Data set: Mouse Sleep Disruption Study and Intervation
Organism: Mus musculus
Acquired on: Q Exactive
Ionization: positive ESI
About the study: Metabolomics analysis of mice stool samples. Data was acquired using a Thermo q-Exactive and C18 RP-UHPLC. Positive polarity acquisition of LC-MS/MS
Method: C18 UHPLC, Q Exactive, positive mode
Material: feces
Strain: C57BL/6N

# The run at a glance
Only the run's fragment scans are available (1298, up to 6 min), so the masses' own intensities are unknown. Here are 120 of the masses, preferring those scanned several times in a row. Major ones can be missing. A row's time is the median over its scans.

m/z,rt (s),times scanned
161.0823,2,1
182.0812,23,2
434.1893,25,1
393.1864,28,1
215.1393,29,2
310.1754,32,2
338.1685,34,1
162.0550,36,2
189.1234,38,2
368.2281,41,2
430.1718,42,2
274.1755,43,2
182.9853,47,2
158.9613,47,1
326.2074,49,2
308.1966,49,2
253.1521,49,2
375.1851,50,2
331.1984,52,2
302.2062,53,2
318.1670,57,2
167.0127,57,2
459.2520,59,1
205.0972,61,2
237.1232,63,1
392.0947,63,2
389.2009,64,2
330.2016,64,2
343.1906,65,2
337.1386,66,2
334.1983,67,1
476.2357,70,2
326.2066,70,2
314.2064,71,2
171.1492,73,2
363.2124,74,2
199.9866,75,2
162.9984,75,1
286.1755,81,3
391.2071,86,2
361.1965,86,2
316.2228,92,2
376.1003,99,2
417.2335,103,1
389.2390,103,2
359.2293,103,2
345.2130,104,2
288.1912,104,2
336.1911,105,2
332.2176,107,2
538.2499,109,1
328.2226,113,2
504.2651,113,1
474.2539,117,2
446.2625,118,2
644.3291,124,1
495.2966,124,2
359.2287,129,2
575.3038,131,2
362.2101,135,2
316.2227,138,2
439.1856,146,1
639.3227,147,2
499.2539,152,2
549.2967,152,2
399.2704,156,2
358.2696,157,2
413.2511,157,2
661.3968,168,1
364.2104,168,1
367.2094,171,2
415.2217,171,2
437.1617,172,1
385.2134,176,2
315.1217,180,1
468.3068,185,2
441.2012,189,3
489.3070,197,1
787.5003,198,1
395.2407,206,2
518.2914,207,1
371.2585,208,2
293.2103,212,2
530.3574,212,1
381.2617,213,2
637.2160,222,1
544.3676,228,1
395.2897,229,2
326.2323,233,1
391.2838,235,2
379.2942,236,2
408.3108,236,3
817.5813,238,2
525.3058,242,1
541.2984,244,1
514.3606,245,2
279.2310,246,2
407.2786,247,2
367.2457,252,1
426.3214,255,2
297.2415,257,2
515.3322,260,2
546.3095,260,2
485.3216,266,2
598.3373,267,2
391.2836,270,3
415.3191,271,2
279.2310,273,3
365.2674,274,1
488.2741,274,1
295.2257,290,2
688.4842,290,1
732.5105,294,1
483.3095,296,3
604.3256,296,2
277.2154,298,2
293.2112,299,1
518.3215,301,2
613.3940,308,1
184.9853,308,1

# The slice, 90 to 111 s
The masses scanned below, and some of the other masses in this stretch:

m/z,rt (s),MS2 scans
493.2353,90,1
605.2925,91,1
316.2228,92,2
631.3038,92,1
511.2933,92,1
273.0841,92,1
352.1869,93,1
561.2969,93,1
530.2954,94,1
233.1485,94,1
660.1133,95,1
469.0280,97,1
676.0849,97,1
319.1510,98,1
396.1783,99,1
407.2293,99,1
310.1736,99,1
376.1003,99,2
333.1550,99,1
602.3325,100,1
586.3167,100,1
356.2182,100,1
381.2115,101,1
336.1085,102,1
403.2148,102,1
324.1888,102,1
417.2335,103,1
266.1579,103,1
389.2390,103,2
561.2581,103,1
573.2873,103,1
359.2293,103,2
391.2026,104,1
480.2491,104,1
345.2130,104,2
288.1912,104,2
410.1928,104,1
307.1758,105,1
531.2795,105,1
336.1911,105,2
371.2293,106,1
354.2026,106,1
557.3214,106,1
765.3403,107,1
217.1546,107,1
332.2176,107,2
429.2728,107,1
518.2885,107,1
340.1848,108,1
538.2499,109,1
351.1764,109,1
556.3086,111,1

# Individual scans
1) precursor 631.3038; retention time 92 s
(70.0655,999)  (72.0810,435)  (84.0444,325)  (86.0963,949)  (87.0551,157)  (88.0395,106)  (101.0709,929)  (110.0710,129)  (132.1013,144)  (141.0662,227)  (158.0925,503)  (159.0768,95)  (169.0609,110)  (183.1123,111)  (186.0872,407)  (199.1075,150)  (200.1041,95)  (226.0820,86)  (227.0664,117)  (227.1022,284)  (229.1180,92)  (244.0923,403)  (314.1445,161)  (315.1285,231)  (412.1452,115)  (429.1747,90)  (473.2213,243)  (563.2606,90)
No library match. No confident formula. By mass alone: 101.0709 C4H9N2O+, 88.0395 C3H6NO2+, 87.0551 C3H7N2O+, 86.0963 C5H12N+, 84.0444 C4H6NO+, 72.0810 C4H10N+, 70.0655 C4H8N+.

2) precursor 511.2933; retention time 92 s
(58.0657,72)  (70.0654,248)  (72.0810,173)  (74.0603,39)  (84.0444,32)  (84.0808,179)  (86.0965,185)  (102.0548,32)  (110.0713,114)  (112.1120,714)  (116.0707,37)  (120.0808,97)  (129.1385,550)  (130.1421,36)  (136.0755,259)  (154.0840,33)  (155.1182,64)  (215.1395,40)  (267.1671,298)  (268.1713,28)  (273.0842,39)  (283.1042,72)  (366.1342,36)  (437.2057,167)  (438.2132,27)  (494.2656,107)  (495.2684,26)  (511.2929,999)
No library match. Ranked ion formulas (unconfirmed): C28H39N4O5+, score 0.16. Mass differences fit NH3 to 494.2656. By mass alone: 155.1182 C8H15N2O+, 129.1385 C7H17N2+, 120.0808 C8H10N+, 116.0707 C5H10NO2+, 112.1120 C7H14N+, 86.0965 C5H12N+, 84.0808 C5H10N+, 74.0603 C3H8NO+, 72.0810 C4H10N+, 70.0654 C4H8N+, 58.0657 C3H8N+.

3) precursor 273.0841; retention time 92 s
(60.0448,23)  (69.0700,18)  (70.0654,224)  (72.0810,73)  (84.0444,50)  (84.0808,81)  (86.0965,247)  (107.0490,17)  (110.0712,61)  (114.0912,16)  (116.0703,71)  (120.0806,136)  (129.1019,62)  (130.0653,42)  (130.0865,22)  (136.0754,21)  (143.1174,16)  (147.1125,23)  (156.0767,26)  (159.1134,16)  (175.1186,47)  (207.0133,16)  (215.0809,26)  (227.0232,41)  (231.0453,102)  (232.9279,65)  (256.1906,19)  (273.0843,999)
Ion formula probably C12H14N2NaO4+. Another ion of the same compound would help confirm this.
Peak formulas, by exact mass:
- 273.0843: C12H14N2NaO4+ (precursor)
- 215.0809: C12H11N2O2+
- 136.0754: C8H10NO+
- 130.0865: C6H12NO2+
- 130.0653: C9H8N+
- 120.0806: C8H10N+
- 116.0703: C5H10NO2+
- 114.0912: C6H12NO+
- 107.0490: C7H7O+
- 84.0808: C5H10N+
- 84.0444: C4H6NO+
- 72.0810: C4H10N+
- 70.0654: C4H8N+
- 69.0700: C5H9+
- 60.0448: C2H6NO+

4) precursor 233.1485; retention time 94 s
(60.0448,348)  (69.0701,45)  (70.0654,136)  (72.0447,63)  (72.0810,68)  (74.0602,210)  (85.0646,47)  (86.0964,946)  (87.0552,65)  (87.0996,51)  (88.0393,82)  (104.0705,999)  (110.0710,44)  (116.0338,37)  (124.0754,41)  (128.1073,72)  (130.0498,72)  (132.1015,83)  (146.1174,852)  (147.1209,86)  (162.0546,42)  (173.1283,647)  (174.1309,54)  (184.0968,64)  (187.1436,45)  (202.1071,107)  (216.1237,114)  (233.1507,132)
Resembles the [M+H]+ spectrum of Ser-Ile (CCC(C)C(NC(=O)C(N)CO)C(=O)O, m/z 219.1339); the precursor differs by +CH2. 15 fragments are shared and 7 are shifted. That gives C10H20N2O4 ([M+H]+). The link is tentative.
Peak formulas, by exact mass:
- 233.1507: C10H21N2O4+ (precursor)
- 216.1237: C10H18NO4+
- 202.1071: C9H16NO4+
- 187.1436: C9H19N2O2+
- 173.1283: C8H17N2O2+
- 146.1174: C7H16NO2+
- 132.1015: C6H14NO2+
- 130.0498: C5H8NO3+
- 128.1073: C7H14NO+
- 88.0393: C3H6NO2+
- 87.0552: C3H7N2O+
- 86.0964: C5H12N+
- 74.0602: C3H8NO+
- 72.0810: C4H10N+
- 70.0654: C4H8N+
- 69.0701: C5H9+
- 60.0448: C2H6NO+

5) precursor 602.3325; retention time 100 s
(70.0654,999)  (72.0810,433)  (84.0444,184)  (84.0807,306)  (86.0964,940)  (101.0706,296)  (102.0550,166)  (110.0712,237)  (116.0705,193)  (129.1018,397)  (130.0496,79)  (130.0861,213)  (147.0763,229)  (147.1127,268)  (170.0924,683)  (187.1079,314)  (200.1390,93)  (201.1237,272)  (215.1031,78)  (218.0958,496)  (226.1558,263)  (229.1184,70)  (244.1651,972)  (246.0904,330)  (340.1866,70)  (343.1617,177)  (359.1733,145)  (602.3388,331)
C26H48N7O7S+; most likely C26H47N7O7S as [M+H]+. No structure assigned. Likely class: Polypeptides.
Candidates for C26H47N7O7S [M+H]+, with the chance of each:
- CCC(C)C(NC(=O)C(CCSC)NC(=O)C(N)CC(N)=O)C(=O)N1CCCC1C(=O)NC(CCCCN)C(=O)O (in silico), p=0.07
- CSCCC(NC(=O)C(N)CC(N)=O)C(=O)NC(CC(C)C)C(=O)N1CCCC1C(=O)NC(CCCCN)C(=O)O (in silico), p=0.03
- none of these, p=0.90
Peak formulas, by exact mass:
- 602.3388: C26H48N7O7S+ (precursor)
- 343.1617: C14H23N4O6+
- 340.1866: C16H26N3O5+
- 244.1651: C11H22N3O3+
- 226.1558: C11H20N3O2+
- 201.1237: C9H17N2O3+
- 200.1390: C9H18N3O2+
- 187.1079: C8H15N2O3+
- 170.0924: C7H12N3O2+
- 147.1127: C6H15N2O2+
- 147.0763: C5H11N2O3+
- 130.0861: C6H12NO2+
- 130.0496: C5H8NO3+
- 129.1018: C6H13N2O+
- 116.0705: C5H10NO2+
- 110.0712: C5H8N3+
- 102.0550: C4H8NO2+
- 101.0706: C4H9N2O+
- 86.0964: C5H12N+
- 84.0807: C5H10N+
- 84.0444: C4H6NO+
- 72.0810: C4H10N+
- 70.0654: C4H8N+

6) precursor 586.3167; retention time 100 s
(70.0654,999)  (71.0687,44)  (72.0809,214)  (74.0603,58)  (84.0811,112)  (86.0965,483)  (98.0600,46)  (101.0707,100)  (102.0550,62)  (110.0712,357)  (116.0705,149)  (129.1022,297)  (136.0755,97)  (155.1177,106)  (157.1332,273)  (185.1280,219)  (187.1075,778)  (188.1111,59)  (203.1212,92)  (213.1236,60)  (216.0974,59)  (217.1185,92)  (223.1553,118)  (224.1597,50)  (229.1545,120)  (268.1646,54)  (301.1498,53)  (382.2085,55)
C25H44N7O9+; most likely C25H43N7O9 as [M+H]+. No structure assigned. Likely class: Polypeptides.
Peak formulas, by exact mass:
- 268.1646: C13H22N3O3+
- 229.1545: C11H21N2O3+
- 216.0974: C8H14N3O4+
- 213.1236: C10H17N2O3+
- 187.1075: C8H15N2O3+
- 185.1280: C9H17N2O2+
- 157.1332: C8H17N2O+
- 155.1177: C8H15N2O+
- 136.0755: C8H10NO+
- 129.1022: C6H13N2O+
- 116.0705: C5H10NO2+
- 110.0712: C5H8N3+
- 102.0550: C4H8NO2+
- 101.0707: C4H9N2O+
- 98.0600: C5H8NO+
- 86.0965: C5H12N+
- 84.0811: C5H10N+
- 74.0603: C3H8NO+
- 72.0809: C4H10N+
- 70.0654: C4H8N+

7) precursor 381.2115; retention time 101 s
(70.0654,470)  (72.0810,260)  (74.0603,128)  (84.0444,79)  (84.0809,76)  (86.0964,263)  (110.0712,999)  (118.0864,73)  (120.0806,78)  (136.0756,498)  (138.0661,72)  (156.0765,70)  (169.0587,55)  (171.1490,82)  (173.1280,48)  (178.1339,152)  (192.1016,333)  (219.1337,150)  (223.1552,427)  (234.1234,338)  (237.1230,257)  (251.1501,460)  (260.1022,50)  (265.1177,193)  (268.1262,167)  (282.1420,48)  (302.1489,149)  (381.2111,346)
C16H30N4NaO5+; most likely C16H30N4O5 as [M+Na]+. No structure assigned. Another ion of the same compound would help confirm this.
Peak formulas, by exact mass:
- 381.2111: C16H30N4NaO5+ (precursor)
- 282.1420: C11H21N3NaO4+
- 268.1262: C10H19N3NaO4+
- 265.1177: C13H17N2O4+
- 237.1230: C12H17N2O3+
- 219.1337: C9H19N2O4+
- 192.1016: C11H14NO2+
- 178.1339: C10H16N3+
- 173.1280: C8H17N2O2+
- 171.1490: C9H19N2O+
- 169.0587: C5H10N2NaO3+
- 156.0765: C6H10N3O2+
- 138.0661: C6H8N3O+
- 136.0756: C8H10NO+
- 120.0806: C8H10N+
- 118.0864: C5H12NO2+
- 110.0712: C5H8N3+
- 86.0964: C5H12N+
- 84.0809: C5H10N+
- 84.0444: C4H6NO+
- 74.0603: C3H8NO+
- 72.0810: C4H10N+
- 70.0654: C4H8N+

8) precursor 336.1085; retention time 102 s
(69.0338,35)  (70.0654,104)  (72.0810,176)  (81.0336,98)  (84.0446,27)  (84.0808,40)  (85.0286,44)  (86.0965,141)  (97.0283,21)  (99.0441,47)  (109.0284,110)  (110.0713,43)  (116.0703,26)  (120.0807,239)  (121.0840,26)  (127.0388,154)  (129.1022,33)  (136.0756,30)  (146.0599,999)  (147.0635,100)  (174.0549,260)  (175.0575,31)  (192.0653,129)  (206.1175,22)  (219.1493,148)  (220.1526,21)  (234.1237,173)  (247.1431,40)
Ion formula C16H18NO7+; adduct and structure open.
Candidates for C16H19NO8 [M+H-H2O]+, with the chance of each:
- 2-oxindole-3-acetyl-glucose, O=C(CC1C(=O)Nc2ccccc21)OC1OC(CO)C(O)C(O)C1O, p=0.08
- O=C(CC1C(=O)Nc2ccccc21)OCC1OC(O)C(O)C(O)C1O (in silico), p=0.05
- none of these, p=0.87
Peak formulas, by exact mass:
- 234.1237: C14H18O3+•
- 192.0653: C10H10NO3+
- 174.0549: C10H8NO2+
- 146.0599: C9H8NO+
- 127.0388: C6H7O3+
- 120.0807: C8H10N+
- 109.0284: C6H5O2+
- 99.0441: C5H7O2+
- 86.0965: C5H12N+
- 85.0286: C4H5O2+
- 81.0336: C5H5O+
- 72.0810: C4H10N+
- 70.0654: C4H8N+

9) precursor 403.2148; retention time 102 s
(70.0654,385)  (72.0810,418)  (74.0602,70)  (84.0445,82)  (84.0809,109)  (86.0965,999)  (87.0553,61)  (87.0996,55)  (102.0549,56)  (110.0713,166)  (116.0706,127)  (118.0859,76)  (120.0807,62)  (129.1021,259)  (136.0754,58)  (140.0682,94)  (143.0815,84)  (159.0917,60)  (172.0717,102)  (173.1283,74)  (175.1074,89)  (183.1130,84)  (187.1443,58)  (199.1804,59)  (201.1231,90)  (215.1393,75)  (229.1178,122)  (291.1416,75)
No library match. No confident formula. By mass alone: 159.0917 C10H11N2+, 120.0807 C8H10N+, 118.0859 C5H12NO2+, 116.0706 C5H10NO2+, 102.0549 C4H8NO2+, 87.0553 C3H7N2O+, 86.0965 C5H12N+, 84.0809 C5H10N+, 84.0445 C4H6NO+, 74.0602 C3H8NO+, 72.0810 C4H10N+, 70.0654 C4H8N+.

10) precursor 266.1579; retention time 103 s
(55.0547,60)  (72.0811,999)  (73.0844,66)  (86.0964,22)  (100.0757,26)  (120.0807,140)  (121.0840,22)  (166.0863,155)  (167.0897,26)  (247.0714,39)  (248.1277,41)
[M+H]+ of C14H20N2O3; a weak lead is Valylphenylalanine, CC(C)C(N)C(=O)NC(Cc1ccccc1)C(=O)O or something close to it. Likely class: Carboxylic acids and derivatives. What was isolated is the M+1 isotope of that ion.

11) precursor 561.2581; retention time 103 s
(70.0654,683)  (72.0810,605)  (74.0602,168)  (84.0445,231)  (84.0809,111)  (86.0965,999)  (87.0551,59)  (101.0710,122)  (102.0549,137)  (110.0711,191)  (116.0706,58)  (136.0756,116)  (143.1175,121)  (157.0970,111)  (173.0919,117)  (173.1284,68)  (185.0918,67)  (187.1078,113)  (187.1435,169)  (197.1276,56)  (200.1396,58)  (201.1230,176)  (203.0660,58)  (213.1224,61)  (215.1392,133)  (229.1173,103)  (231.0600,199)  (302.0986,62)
Ion formula probably C23H38N5O11+. What was isolated is the M+1 isotope of that ion.

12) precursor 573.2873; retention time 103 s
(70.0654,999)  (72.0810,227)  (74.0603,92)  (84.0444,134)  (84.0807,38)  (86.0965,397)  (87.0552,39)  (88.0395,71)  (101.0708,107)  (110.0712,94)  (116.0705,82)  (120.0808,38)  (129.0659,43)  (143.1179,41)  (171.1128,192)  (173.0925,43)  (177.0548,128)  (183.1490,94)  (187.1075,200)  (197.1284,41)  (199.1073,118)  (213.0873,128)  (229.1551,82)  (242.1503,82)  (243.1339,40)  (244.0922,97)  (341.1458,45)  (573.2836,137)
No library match. No confident formula. By mass alone: 116.0705 C5H10NO2+, 101.0708 C4H9N2O+, 88.0395 C3H6NO2+, 86.0965 C5H12N+, 84.0444 C4H6NO+, 74.0603 C3H8NO+, 72.0810 C4H10N+, 70.0654 C4H8N+.

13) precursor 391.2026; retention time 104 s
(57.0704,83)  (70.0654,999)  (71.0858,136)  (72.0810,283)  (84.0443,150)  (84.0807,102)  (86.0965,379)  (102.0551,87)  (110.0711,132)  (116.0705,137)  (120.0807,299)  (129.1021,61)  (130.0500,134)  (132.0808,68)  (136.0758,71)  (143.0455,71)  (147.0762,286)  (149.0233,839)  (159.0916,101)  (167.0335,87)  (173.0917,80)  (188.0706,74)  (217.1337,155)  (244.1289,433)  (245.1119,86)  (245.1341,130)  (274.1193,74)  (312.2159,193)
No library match. No confident formula. By mass alone: 173.0917 C7H13N2O3+, 159.0916 C10H11N2+, 147.0762 C5H11N2O3+, 132.0808 C9H10N+, 130.0500 C5H8NO3+, 120.0807 C8H10N+, 116.0705 C5H10NO2+, 102.0551 C4H8NO2+, 86.0965 C5H12N+, 84.0807 C5H10N+, 84.0443 C4H6NO+, 72.0810 C4H10N+, 71.0858 C5H11+, 70.0654 C4H8N+, 57.0704 C4H9+.

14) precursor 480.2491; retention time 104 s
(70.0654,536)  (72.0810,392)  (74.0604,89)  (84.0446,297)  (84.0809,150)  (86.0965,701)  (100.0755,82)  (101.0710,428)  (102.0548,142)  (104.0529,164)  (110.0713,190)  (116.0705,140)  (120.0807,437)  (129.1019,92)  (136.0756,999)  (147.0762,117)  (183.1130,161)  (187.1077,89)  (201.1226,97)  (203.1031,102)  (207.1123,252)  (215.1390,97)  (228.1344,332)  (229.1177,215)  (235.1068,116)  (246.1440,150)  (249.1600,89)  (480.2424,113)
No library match. Ranked ion formulas (unconfirmed): C27H34N3O5+, score 0.10. By mass alone: 147.0762 C5H11N2O3+, 120.0807 C8H10N+, 116.0705 C5H10NO2+, 102.0548 C4H8NO2+, 101.0710 C4H9N2O+, 86.0965 C5H12N+, 84.0809 C5H10N+, 84.0446 C4H6NO+, 74.0604 C3H8NO+, 72.0810 C4H10N+, 70.0654 C4H8N+.

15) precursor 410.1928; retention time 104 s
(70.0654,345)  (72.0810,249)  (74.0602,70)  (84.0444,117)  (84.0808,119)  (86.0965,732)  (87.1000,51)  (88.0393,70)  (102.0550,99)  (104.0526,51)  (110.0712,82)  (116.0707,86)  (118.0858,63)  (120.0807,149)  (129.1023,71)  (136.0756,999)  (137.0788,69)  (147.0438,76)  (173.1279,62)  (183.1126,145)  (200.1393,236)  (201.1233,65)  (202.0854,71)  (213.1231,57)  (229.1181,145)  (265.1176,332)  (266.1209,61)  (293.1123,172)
C19H28N3O7+; most likely C19H27N3O7 as [M+H]+. No structure assigned.
Candidates for C19H27N3O7 [M+H]+, with the chance of each:
- Tyr-Glu-Val, CC(C)C(NC(=O)C(CCC(=O)O)NC(=O)C(N)Cc1ccc(O)cc1)C(=O)O, p=0.14
- Glu-Tyr-Val, CC(C)C(NC(=O)C(Cc1ccc(O)cc1)NC(=O)C(N)CCC(=O)O)C(=O)O, p=0.05
- none of these, p=0.81
Peak formulas, by exact mass:
- 293.1123: C14H17N2O5+
- 265.1176: C13H17N2O4+
- 229.1181: C10H17N2O4+
- 213.1231: C10H17N2O3+
- 202.0854: C12H12NO2+
- 201.1233: C9H17N2O3+
- 200.1393: C9H18N3O2+
- 183.1126: C9H15N2O2+
- 173.1279: C8H17N2O2+
- 147.0438: C9H7O2+
- 136.0756: C8H10NO+
- 129.1023: C6H13N2O+
- 120.0807: C8H10N+
- 118.0858: C5H12NO2+
- 116.0707: C5H10NO2+
- 110.0712: C5H8N3+
- 102.0550: C4H8NO2+
- 88.0393: C3H6NO2+
- 86.0965: C5H12N+
- 84.0808: C5H10N+
- 84.0444: C4H6NO+
- 74.0602: C3H8NO+
- 72.0810: C4H10N+
- 70.0654: C4H8N+

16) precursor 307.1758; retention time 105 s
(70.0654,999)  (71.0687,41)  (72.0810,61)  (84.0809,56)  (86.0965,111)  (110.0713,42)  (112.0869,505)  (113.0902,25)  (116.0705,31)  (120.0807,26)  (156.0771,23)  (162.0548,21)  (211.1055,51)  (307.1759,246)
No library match. Ranked ion formulas (unconfirmed): C15H23N4O3+, score 0.25. By mass alone: 86.0965 C5H12N+, 84.0809 C5H10N+, 72.0810 C4H10N+, 70.0654 C4H8N+.

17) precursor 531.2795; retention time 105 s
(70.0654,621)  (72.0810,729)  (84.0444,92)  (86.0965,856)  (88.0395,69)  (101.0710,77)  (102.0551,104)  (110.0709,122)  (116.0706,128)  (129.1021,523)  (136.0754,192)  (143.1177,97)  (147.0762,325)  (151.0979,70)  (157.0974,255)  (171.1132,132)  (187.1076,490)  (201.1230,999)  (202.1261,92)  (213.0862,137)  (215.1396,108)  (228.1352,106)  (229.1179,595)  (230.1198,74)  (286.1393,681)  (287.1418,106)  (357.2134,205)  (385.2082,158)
C22H39N6O9+; most likely C22H38N6O9 as [M+H]+. No structure assigned. Likely class: Polypeptides.
Peak formulas, by exact mass:
- 385.2082: C17H29N4O6+
- 286.1393: C12H20N3O5+
- 228.1352: C10H18N3O3+
- 215.1396: C10H19N2O3+
- 213.0862: C9H13N2O4+
- 201.1230: C9H17N2O3+
- 187.1076: C8H15N2O3+
- 171.1132: C8H15N2O2+
- 157.0974: C7H13N2O2+
- 151.0979: C7H11N4+
- 147.0762: C5H11N2O3+
- 143.1177: C7H15N2O+
- 136.0754: C8H10NO+
- 129.1021: C6H13N2O+
- 116.0706: C5H10NO2+
- 110.0709: C5H8N3+
- 102.0551: C4H8NO2+
- 101.0710: C4H9N2O+
- 88.0395: C3H6NO2+
- 86.0965: C5H12N+
- 84.0444: C4H6NO+
- 72.0810: C4H10N+
- 70.0654: C4H8N+

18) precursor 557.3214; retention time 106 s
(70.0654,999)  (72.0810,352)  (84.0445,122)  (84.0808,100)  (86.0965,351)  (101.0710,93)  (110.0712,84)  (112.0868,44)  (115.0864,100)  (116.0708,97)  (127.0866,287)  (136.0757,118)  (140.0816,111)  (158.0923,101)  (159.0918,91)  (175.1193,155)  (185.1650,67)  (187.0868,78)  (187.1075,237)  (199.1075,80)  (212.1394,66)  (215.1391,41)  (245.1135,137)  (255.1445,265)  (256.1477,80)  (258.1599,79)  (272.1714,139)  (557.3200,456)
Ion formula probably C27H41N8O5+. Another ion of the same compound would help confirm this.
Peak formulas, by exact mass:
- 557.3200: C27H41N8O5+ (precursor)
- 272.1714: C11H22N5O3+
- 258.1599: C15H20N3O+
- 255.1445: C11H19N4O3+
- 215.1391: C10H19N2O3+
- 212.1394: C10H18N3O2+
- 199.1075: C9H15N2O3+
- 187.1075: C8H15N2O3+
- 187.0868: C11H11N2O+
- 185.1650: C10H21N2O+
- 175.1193: C6H15N4O2+
- 159.0918: C10H11N2+
- 158.0923: C6H12N3O2+
- 140.0816: C6H10N3O+
- 136.0757: C8H10NO+
- 127.0866: C6H11N2O+
- 116.0708: C5H10NO2+
- 115.0864: C5H11N2O+
- 112.0868: C5H10N3+
- 110.0712: C5H8N3+
- 101.0710: C4H9N2O+
- 86.0965: C5H12N+
- 84.0808: C5H10N+
- 84.0445: C4H6NO+
- 72.0810: C4H10N+
- 70.0654: C4H8N+

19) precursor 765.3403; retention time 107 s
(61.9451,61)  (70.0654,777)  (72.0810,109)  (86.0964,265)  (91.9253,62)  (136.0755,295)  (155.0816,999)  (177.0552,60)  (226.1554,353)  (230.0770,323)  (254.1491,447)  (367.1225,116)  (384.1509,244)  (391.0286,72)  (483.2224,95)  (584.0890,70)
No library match. No confident formula. By mass alone: 86.0964 C5H12N+, 72.0810 C4H10N+, 70.0654 C4H8N+.

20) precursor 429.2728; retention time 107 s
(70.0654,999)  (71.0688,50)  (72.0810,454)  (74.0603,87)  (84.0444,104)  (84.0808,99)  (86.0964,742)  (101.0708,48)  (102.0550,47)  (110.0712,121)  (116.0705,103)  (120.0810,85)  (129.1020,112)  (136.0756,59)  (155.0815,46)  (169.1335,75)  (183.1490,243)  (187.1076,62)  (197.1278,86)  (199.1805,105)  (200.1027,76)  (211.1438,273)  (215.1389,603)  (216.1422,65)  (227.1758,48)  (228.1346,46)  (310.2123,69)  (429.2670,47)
Ion formula probably C20H37N4O6+. This scan alone may not settle the call.
Peak formulas, by exact mass:
- 429.2670: C20H37N4O6+ (precursor)
- 310.2123: C16H28N3O3+
- 228.1346: C10H18N3O3+
- 227.1758: C12H23N2O2+
- 215.1389: C10H19N2O3+
- 211.1438: C11H19N2O2+
- 200.1027: C8H14N3O3+
- 199.1805: C11H23N2O+
- 197.1278: C10H17N2O2+
- 187.1076: C8H15N2O3+
- 183.1490: C10H19N2O+
- 169.1335: C9H17N2O+
- 155.0815: C7H11N2O2+
- 136.0756: C8H10NO+
- 129.1020: C6H13N2O+
- 120.0810: C8H10N+
- 116.0705: C5H10NO2+
- 110.0712: C5H8N3+
- 102.0550: C4H8NO2+
- 101.0708: C4H9N2O+
- 86.0964: C5H12N+
- 84.0808: C5H10N+
- 84.0444: C4H6NO+
- 74.0603: C3H8NO+
- 72.0810: C4H10N+
- 70.0654: C4H8N+

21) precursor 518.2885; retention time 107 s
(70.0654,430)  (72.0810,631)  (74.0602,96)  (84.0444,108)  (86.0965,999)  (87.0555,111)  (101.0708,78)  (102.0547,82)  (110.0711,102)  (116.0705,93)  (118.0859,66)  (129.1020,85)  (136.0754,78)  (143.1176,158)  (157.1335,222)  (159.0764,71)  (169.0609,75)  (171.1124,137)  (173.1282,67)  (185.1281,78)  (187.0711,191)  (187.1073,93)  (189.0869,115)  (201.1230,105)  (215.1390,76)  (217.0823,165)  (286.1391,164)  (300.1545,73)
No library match. No confident formula. By mass alone: 118.0859 C5H12NO2+, 116.0705 C5H10NO2+, 102.0547 C4H8NO2+, 101.0708 C4H9N2O+, 87.0555 C3H7N2O+, 86.0965 C5H12N+, 84.0444 C4H6NO+, 74.0602 C3H8NO+, 72.0810 C4H10N+, 70.0654 C4H8N+.

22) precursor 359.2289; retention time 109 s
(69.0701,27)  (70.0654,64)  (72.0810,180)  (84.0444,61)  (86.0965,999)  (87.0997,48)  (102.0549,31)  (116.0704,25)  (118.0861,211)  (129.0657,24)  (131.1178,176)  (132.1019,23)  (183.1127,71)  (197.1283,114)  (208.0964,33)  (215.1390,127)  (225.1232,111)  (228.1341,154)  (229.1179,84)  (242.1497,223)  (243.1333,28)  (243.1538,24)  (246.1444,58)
Elutes with scan 7, and the two masses fit one molecule, C16H30N4O5, as [M+Na]+ there and [M+H]+ here. [M+H]+ of C16H30N4O5; a weak lead is Ile-Gln-Val, CCC(C)C(N)C(=O)NC(CCC(N)=O)C(=O)NC(C(=O)O)C(C)C or something close to it. Likely class: Carboxylic acids and derivatives.
Candidates for C16H30N4O5 [M+H]+, with the chance of each:
- Ile-Gln-Val, CCC(C)C(N)C(=O)NC(CCC(N)=O)C(=O)NC(C(=O)O)C(C)C, p=0.38
- Leu-Gln-Val, CC(C)CC(N)C(=O)NC(CCC(N)=O)C(=O)NC(C(=O)O)C(C)C, p=0.11
- none of these, p=0.51
Peak formulas, by exact mass:
- 246.1444: C10H20N3O4+
- 242.1497: C11H20N3O3+
- 229.1179: C10H17N2O4+
- 228.1341: C10H18N3O3+
- 225.1232: C11H17N2O3+
- 215.1390: C10H19N2O3+
- 197.1283: C10H17N2O2+
- 183.1127: C9H15N2O2+
- 131.1178: C6H15N2O+
- 118.0861: C5H12NO2+
- 86.0965: C5H12N+
- 84.0444: C4H6NO+
- 72.0810: C4H10N+
- 70.0654: C4H8N+

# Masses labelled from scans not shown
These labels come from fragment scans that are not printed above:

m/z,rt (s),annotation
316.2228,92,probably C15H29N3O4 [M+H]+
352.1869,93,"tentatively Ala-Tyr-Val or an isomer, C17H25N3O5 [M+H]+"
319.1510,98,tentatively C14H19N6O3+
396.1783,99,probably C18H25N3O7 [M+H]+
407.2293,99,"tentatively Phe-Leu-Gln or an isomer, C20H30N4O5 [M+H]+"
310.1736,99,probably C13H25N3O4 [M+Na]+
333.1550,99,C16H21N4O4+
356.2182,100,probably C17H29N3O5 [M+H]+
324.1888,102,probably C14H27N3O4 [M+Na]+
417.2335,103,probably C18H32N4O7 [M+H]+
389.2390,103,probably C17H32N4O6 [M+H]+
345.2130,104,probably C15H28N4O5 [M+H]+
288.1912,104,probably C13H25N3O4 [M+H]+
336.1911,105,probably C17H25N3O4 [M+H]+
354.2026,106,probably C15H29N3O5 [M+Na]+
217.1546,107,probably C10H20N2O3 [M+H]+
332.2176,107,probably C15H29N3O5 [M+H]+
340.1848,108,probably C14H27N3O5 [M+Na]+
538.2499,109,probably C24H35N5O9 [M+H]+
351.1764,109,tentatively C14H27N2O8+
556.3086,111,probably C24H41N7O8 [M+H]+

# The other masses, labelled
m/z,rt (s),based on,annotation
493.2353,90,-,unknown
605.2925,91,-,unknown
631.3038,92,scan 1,unknown
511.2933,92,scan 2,unknown
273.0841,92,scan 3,tentatively C12H14N2NaO4+
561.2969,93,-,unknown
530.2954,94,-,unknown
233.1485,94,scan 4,probably C10H20N2O4 [M+H]+
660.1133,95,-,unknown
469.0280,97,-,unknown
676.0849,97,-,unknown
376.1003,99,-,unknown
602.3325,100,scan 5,probably C26H47N7O7S [M+H]+
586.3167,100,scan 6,probably C25H43N7O9 [M+H]+
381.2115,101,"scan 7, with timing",probably [M+Na]+ of the molecule that gives 359.2293 (tentatively Ile-Gln-Val or an isomer)
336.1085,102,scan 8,C16H18NO7+
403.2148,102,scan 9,unknown
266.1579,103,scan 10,perhaps an isotope peak of C14H21N2O3+
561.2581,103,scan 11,perhaps an isotope peak of C23H38N5O11+
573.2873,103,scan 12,unknown
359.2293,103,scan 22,"tentatively Ile-Gln-Val or an isomer, C16H30N4O5 [M+H]+"
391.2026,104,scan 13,unknown
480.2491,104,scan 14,unknown
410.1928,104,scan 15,probably C19H27N3O7 [M+H]+
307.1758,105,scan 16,unknown
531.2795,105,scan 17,probably C22H38N6O9 [M+H]+
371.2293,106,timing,probably [M+H-H2O]+ of the molecule that gives 389.2390 (C17H32N4O6)
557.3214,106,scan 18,tentatively C27H41N8O5+
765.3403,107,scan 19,unknown
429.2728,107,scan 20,tentatively C20H37N4O6+
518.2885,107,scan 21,unknown

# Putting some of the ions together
- At 103 s, 2 masses probably come from one molecule, C17H32N4O6: 389.2390 [M+H]+ and 371.2293 [M+H-H2O]+.
- At 103 s, 2 masses probably come from one molecule, tentatively Ile-Gln-Val or an isomer (C16H30N4O5): 359.2293 [M+H]+ and 381.2115 [M+Na]+.